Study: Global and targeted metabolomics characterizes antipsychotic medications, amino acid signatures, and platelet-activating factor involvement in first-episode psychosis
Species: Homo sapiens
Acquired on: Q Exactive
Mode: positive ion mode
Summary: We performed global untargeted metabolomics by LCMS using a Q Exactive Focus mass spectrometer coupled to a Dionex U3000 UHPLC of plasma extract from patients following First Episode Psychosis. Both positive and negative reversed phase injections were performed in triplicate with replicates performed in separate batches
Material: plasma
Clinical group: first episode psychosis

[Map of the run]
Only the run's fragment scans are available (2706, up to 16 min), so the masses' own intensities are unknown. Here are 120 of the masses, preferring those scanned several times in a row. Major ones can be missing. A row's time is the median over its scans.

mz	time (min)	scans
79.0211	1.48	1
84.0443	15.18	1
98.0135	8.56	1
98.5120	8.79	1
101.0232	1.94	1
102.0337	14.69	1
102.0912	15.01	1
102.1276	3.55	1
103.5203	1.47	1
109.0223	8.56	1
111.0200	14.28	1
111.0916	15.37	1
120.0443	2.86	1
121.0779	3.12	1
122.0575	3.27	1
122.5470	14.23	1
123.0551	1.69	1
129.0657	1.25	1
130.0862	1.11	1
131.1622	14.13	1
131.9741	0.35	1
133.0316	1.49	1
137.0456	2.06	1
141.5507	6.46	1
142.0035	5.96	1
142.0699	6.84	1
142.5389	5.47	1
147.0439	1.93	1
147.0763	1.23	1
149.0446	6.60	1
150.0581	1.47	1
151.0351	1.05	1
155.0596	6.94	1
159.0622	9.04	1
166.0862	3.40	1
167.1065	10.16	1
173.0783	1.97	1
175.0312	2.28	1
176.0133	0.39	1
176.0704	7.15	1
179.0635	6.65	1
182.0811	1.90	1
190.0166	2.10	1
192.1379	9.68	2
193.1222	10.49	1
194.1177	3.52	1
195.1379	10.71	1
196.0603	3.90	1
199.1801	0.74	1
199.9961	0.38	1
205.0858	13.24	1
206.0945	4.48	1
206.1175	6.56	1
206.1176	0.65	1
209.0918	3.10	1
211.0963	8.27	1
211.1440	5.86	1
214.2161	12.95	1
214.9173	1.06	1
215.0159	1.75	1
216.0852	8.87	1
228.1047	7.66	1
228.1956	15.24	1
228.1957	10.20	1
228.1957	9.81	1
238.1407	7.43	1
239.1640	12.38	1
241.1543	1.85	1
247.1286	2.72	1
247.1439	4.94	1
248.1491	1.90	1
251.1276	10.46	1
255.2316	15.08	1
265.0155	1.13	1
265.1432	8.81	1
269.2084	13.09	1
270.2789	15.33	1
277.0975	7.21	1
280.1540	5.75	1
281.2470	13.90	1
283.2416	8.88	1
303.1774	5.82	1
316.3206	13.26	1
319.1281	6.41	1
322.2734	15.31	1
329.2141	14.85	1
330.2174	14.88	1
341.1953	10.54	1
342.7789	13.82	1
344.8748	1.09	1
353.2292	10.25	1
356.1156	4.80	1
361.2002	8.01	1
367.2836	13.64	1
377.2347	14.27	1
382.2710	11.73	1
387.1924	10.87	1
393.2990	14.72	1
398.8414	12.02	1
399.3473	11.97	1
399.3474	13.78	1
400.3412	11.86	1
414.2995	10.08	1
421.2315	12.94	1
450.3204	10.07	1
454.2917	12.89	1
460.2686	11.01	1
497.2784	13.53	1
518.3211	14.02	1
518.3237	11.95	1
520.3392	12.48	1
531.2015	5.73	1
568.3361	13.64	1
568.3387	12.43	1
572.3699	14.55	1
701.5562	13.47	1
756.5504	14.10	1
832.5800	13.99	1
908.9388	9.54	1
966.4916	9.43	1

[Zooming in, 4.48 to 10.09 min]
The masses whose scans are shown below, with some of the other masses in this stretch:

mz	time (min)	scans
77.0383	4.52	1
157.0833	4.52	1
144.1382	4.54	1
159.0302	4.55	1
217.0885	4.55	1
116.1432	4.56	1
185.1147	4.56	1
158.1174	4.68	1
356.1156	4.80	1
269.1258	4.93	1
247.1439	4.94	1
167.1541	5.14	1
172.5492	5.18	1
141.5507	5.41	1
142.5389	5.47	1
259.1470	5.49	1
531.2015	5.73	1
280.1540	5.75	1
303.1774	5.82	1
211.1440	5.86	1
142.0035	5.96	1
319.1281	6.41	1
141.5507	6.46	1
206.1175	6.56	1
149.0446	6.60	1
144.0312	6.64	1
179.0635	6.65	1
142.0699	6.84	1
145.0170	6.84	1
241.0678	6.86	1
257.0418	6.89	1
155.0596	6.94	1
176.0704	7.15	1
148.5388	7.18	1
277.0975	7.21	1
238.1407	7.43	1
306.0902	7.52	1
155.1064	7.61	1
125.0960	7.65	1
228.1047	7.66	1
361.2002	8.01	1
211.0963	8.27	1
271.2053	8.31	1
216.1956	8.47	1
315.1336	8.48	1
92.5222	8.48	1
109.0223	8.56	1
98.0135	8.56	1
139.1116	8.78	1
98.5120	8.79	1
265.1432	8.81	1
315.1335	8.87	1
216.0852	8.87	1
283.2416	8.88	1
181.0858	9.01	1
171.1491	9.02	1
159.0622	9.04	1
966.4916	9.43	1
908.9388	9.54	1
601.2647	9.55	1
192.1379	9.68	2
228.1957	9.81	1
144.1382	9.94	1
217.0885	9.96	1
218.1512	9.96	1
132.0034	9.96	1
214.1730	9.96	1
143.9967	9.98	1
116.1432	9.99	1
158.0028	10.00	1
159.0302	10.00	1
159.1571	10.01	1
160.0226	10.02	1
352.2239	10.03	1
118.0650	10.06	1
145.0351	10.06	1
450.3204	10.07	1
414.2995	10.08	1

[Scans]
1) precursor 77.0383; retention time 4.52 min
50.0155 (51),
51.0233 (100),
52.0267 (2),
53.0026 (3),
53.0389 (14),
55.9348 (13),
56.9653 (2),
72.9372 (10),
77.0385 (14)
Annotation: Tentative composition C6H5+.
Peaks: 50.0155: C4H2+•; 51.0233: C4H3+ (loss of C2H2); 77.0385: precursor

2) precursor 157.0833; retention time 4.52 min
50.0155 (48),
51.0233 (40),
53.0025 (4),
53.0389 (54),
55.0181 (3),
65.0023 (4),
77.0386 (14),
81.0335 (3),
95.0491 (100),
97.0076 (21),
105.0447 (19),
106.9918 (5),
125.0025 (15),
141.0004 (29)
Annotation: Tentative composition C6H14NaO3+. This spectrum alone may not be enough to confirm it.

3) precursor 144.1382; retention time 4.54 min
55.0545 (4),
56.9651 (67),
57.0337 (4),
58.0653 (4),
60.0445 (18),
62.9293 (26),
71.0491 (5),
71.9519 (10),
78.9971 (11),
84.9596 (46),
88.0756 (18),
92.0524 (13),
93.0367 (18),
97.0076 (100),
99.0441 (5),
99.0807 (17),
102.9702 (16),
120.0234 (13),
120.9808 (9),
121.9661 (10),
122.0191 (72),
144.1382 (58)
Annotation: Ion formula C8H18NO+; adduct and structure open. This scan alone may not settle the call. Much of the strong signal is not assigned to this ion.

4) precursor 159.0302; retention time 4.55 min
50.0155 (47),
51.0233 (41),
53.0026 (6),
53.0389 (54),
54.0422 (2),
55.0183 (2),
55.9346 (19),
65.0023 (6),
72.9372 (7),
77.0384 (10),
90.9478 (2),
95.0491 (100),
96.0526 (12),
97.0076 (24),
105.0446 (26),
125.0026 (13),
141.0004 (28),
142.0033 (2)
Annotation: Ion formula C6H8NO2S+; adduct and structure open. Likely class: Benzene and substituted derivatives. What was isolated is the M+1 isotope of that ion.

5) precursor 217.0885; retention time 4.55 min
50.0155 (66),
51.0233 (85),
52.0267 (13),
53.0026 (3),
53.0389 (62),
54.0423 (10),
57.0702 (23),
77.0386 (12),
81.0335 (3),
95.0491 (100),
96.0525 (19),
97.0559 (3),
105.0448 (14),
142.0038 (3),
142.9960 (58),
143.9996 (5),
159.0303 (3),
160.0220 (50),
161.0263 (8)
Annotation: Tentative formulas, best first: C10H17O3S+ 0.25. Fragments with one fitting formula: 95.0491 C6H7O+, 57.0702 C4H9+, 53.0389 C4H5+, 51.0233 C4H3+.

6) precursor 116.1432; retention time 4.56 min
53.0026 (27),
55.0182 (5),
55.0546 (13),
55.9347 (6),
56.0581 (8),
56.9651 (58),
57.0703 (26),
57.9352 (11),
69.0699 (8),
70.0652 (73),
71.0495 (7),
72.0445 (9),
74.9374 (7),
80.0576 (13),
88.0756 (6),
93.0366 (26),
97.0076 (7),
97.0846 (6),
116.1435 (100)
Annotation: Precursor loses C3H9N to 57.0703. Fragments with one fitting formula: 57.0703 C4H9+.

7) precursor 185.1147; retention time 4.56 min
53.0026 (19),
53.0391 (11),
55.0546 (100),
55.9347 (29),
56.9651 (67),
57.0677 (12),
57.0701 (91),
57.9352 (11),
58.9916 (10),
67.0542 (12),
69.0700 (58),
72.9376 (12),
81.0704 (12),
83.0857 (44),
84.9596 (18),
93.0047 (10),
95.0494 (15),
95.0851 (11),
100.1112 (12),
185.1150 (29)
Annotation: Fragments with one fitting formula: 57.0701 C4H9+.

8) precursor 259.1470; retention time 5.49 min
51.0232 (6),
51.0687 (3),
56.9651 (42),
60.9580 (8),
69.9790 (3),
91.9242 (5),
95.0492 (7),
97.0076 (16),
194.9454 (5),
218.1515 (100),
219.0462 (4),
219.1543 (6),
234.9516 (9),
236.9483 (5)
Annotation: Fragments with one fitting formula: 95.0492 C6H7O+, 51.0232 C4H3+.

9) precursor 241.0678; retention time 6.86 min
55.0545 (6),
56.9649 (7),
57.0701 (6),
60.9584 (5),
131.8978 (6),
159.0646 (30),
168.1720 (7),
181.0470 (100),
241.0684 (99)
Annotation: [M+Na]+ of C9H14O6; best candidate, uncertain: triacetin, CC(=O)OCC(COC(C)=O)OC(C)=O.
Peaks: 55.0545: C4H7+; 57.0701: C4H9+; 159.0646: C7H11O4+ (loss of C2H3NaO2); 181.0470: C7H10NaO4+ (loss of C2H4O2); 241.0684: precursor
Possible structures for C9H14O6 [M+Na]+ (probability): triacetin, CC(=O)OCC(COC(C)=O)OC(C)=O, p=55%; dimethyl 3-acetyloxypentanedioate, COC(=O)CC(CC(=O)OC)OC(C)=O, p=5%; other, p=40%

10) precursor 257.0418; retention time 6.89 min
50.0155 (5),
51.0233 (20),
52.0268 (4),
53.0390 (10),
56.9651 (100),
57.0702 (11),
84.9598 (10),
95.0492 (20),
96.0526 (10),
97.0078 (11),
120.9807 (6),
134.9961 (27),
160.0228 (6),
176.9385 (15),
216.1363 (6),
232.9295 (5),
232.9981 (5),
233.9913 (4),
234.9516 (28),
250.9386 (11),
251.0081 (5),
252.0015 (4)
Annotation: Appears at about the same time as scan 9, and together they fit one molecule, C9H14O6, as [M+Na]+ there and [M+K]+ here. That would make the ion C9H14KO6+.

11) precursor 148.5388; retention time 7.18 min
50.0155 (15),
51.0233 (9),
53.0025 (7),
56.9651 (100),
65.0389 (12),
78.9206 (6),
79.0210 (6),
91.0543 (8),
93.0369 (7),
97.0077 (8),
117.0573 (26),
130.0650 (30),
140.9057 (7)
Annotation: Not annotated.

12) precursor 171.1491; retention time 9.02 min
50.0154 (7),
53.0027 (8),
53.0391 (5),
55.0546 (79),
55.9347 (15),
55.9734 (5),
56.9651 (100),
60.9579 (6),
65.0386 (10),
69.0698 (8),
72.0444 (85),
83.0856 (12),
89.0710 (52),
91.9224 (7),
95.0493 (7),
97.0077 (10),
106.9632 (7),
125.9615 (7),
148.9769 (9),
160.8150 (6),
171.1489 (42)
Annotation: C9H19N2O+; most likely C9H18N2O as [M+H]+. No structure assigned.
Peaks: 53.0027: C3HO+; 53.0391: C4H5+; 55.0546: C4H7+; 65.0386: C5H5+; 69.0698: C5H9+; 72.0444: C3H6NO+ (loss of C6H13N); 83.0856: C6H11+ (loss of C3H8N2O); 89.0710: C3H9N2O+ (loss of C6H10); 171.1489: precursor
Possible structures for C9H18N2O [M+H]+ (probability): 3-Cyclohexyl-1,1-dimethylurea, CN(C)C(=O)NC1CCCCC1, p=30%; N,N,4,4,6-pentamethyl-5,6-dihydro-1,3-oxazin-2-amine, CC1CC(C)(C)N=C(N(C)C)O1, p=3%; other, p=67%

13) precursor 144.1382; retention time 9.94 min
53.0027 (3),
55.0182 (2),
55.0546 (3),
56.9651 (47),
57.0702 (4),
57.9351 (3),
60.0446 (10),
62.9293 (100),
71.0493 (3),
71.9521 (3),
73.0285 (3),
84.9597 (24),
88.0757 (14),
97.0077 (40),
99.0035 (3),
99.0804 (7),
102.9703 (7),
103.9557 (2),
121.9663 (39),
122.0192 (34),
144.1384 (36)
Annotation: C8H18NO+; most likely C8H17NO as [M+H]+. No structure assigned. Much of the strong signal is not assigned to this ion.

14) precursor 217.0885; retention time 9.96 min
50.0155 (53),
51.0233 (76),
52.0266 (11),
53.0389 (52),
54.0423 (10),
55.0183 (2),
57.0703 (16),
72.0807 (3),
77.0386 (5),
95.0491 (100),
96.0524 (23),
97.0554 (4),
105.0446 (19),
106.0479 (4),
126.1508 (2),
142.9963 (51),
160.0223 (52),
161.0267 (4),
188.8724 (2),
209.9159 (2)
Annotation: Tentative formulas, best first: C10H17O3S+ 0.16. Fragments with one fitting formula: 95.0491 C6H7O+, 57.0703 C4H9+, 53.0389 C4H5+, 51.0233 C4H3+.

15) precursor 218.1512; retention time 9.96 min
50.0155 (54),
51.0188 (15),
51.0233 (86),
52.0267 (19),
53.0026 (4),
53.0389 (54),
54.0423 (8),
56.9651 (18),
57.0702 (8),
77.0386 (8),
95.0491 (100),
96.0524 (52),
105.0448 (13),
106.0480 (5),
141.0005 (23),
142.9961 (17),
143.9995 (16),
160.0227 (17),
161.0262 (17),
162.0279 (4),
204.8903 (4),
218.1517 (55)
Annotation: C12H21NNaO+; most likely C12H21NO as [M+Na]+. No structure assigned. This ion alone may not settle the call.
Peaks: 50.0155: C4H2+•; 51.0233: C4H3+; 53.0026: C3HO+; 53.0389: C4H5+; 57.0702: C4H9+; 77.0386: C6H5+; 95.0491: C6H7O+; 218.1517: precursor

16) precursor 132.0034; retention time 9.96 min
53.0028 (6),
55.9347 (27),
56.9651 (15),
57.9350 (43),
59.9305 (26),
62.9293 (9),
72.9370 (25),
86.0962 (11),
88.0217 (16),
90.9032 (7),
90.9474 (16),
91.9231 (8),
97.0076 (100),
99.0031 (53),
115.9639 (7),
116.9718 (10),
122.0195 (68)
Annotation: Likely inorganic or metal-containing ion. This scan alone may not settle the call.

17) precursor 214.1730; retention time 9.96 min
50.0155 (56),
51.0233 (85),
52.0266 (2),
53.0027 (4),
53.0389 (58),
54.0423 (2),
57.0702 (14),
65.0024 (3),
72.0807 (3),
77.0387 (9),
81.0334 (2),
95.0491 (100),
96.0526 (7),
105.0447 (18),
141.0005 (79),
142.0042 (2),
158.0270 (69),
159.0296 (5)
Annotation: No confident match or formula.

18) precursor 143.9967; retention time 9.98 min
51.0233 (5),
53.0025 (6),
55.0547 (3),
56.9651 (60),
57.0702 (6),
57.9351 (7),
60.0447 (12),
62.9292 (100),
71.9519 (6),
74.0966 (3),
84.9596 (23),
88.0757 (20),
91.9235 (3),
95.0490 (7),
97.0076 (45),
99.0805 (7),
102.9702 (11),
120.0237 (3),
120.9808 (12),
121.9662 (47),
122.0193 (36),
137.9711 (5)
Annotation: Likely inorganic or metal-containing ion. This scan alone may not settle the call.

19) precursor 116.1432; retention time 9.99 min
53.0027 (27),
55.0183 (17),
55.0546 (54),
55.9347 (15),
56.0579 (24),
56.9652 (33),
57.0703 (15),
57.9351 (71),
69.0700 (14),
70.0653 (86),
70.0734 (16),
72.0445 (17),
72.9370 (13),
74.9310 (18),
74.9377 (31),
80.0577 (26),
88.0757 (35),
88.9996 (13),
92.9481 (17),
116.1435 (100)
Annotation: Precursor loses C3H9N to 57.0703. Fragments with one fitting formula: 57.0703 C4H9+.

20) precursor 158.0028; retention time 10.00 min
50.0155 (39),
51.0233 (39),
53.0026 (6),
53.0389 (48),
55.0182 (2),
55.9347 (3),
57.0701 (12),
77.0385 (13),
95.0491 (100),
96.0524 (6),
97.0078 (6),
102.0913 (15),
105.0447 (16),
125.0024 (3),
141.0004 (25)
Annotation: No annotation.

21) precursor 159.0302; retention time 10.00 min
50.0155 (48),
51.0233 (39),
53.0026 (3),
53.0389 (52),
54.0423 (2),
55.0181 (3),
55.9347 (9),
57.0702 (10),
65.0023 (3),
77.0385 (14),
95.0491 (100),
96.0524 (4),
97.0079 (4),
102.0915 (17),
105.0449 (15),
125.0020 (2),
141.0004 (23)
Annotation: Ion formula C6H8NO2S+; adduct and structure open. What was isolated is the M+1 isotope of that ion.

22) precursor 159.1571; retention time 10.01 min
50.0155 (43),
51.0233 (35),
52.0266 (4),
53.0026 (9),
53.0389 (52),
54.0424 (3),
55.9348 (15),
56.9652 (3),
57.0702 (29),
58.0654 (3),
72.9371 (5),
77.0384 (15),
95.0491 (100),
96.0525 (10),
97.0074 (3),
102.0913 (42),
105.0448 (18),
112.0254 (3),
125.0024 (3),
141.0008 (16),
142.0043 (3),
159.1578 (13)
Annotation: Unassigned.

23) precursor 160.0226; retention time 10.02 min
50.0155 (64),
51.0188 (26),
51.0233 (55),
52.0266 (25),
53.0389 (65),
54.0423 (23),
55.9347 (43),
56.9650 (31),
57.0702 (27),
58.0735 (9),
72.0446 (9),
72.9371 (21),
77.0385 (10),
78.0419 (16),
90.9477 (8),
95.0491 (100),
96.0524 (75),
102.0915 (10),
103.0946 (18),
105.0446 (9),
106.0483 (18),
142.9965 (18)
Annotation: Precursor loses NH3 to 142.9965. Fragments with one fitting formula: 105.0446 C6H5N2+, 72.0446 C3H6NO+.

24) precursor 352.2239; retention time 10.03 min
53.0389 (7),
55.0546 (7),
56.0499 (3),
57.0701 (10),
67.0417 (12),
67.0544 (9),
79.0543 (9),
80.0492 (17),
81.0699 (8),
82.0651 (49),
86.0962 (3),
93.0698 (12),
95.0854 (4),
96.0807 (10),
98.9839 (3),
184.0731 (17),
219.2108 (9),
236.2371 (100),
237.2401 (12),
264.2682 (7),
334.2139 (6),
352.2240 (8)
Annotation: Ion formula C16H35NO5P+; adduct and structure open.

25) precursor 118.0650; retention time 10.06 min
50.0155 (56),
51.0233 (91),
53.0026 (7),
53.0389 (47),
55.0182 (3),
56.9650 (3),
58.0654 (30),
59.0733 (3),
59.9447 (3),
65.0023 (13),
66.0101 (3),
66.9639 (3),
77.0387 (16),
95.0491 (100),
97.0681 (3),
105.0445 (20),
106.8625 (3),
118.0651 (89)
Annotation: Ion formula C8H8N+; adduct and structure open.
Peaks: 50.0155: C4H2+•; 51.0233: C4H3+ (loss of C4H5N); 53.0389: C4H5+ (loss of C4H3N); 77.0387: C6H5+ (loss of C2H3N); 118.0651: precursor

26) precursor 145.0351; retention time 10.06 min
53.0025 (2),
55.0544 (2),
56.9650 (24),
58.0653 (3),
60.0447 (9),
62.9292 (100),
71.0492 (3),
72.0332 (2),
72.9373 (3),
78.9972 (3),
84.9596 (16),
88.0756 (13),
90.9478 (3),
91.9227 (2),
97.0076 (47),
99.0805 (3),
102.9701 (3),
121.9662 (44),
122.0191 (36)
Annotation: Not annotated.

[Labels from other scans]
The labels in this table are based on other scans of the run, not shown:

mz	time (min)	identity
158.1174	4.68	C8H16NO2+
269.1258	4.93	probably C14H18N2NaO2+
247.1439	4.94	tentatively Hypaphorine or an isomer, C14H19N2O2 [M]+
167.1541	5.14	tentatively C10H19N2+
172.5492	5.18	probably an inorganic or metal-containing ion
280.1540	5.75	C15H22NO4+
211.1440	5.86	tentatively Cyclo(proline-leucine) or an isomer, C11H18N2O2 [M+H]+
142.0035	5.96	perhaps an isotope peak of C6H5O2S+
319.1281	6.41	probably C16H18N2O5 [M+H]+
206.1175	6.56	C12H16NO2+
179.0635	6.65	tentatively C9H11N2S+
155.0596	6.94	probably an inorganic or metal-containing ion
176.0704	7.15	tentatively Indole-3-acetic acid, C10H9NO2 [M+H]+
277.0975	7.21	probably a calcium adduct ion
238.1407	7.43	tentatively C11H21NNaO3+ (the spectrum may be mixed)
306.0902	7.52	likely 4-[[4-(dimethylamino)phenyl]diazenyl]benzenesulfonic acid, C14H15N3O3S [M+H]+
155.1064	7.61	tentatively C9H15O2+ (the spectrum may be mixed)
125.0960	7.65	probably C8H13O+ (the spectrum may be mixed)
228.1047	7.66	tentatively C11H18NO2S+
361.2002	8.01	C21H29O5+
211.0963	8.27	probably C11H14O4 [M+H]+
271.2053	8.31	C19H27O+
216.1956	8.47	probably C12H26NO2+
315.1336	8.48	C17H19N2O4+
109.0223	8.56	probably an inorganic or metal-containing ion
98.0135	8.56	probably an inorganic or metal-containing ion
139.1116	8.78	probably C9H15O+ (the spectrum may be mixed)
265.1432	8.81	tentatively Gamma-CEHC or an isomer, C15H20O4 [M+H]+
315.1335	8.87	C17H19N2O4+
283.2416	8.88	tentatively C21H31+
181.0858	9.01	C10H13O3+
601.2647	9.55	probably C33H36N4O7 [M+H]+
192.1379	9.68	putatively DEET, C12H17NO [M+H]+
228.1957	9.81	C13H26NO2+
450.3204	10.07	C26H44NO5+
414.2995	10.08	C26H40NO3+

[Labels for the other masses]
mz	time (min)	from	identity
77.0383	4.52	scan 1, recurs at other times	tentatively C6H5+ (perhaps background, or a peak's tail)
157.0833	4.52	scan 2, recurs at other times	tentatively C6H14NaO3+ (perhaps background, or a peak's tail)
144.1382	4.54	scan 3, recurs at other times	probably C8H18NO+ (the spectrum may be mixed) (perhaps background, or a peak's tail)
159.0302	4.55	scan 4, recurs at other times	perhaps an isotope peak of C6H8NO2S+ (perhaps background, or a peak's tail)
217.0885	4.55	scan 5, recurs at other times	unlabelled (perhaps background, or a peak's tail)
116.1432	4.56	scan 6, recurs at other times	unlabelled (perhaps background, or a peak's tail)
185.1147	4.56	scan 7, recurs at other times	unlabelled (perhaps background, or a peak's tail)
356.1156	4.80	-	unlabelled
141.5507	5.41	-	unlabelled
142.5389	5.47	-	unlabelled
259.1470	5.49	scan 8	unlabelled
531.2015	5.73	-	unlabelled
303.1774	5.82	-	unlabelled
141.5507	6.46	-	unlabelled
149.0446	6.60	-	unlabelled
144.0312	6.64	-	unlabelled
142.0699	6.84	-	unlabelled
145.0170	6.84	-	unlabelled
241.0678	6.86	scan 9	tentatively triacetin, C9H14O6 [M+Na]+
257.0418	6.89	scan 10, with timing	probably [M+K]+ of the molecule that gives 241.0678 (tentatively triacetin)
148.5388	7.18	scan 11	unlabelled
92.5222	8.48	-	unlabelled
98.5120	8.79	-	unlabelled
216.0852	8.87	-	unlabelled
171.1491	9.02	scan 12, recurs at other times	probably C9H18N2O [M+H]+ (perhaps background, or a peak's tail)
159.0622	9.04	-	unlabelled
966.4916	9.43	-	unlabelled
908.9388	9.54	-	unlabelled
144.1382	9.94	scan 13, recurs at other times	probably C8H17NO [M+H]+ (the spectrum may be mixed) (perhaps background, or a peak's tail)
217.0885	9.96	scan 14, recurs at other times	unlabelled (perhaps background, or a peak's tail)
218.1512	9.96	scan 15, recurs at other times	probably C12H21NO [M+Na]+ (perhaps background, or a peak's tail)
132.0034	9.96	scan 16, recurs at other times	probably an inorganic or metal-containing ion (perhaps background, or a peak's tail)
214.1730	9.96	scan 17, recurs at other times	unlabelled (perhaps background, or a peak's tail)
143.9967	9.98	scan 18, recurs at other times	probably an inorganic or metal-containing ion (perhaps background, or a peak's tail)
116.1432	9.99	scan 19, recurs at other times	unlabelled (perhaps background, or a peak's tail)
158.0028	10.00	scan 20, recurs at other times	unlabelled (perhaps background, or a peak's tail)
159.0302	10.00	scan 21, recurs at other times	perhaps an isotope peak of C6H8NO2S+ (perhaps background, or a peak's tail)
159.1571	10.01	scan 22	unlabelled
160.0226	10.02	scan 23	unlabelled
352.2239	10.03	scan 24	probably C16H35NO5P+
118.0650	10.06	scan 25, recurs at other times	C8H8N+ (perhaps background, or a peak's tail)
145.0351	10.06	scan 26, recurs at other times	unlabelled (perhaps background, or a peak's tail)

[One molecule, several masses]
- At 6.86 min, 2 masses probably come from one molecule, tentatively triacetin (C9H14O6): 241.0678 [M+Na]+ and 257.0418 [M+K]+.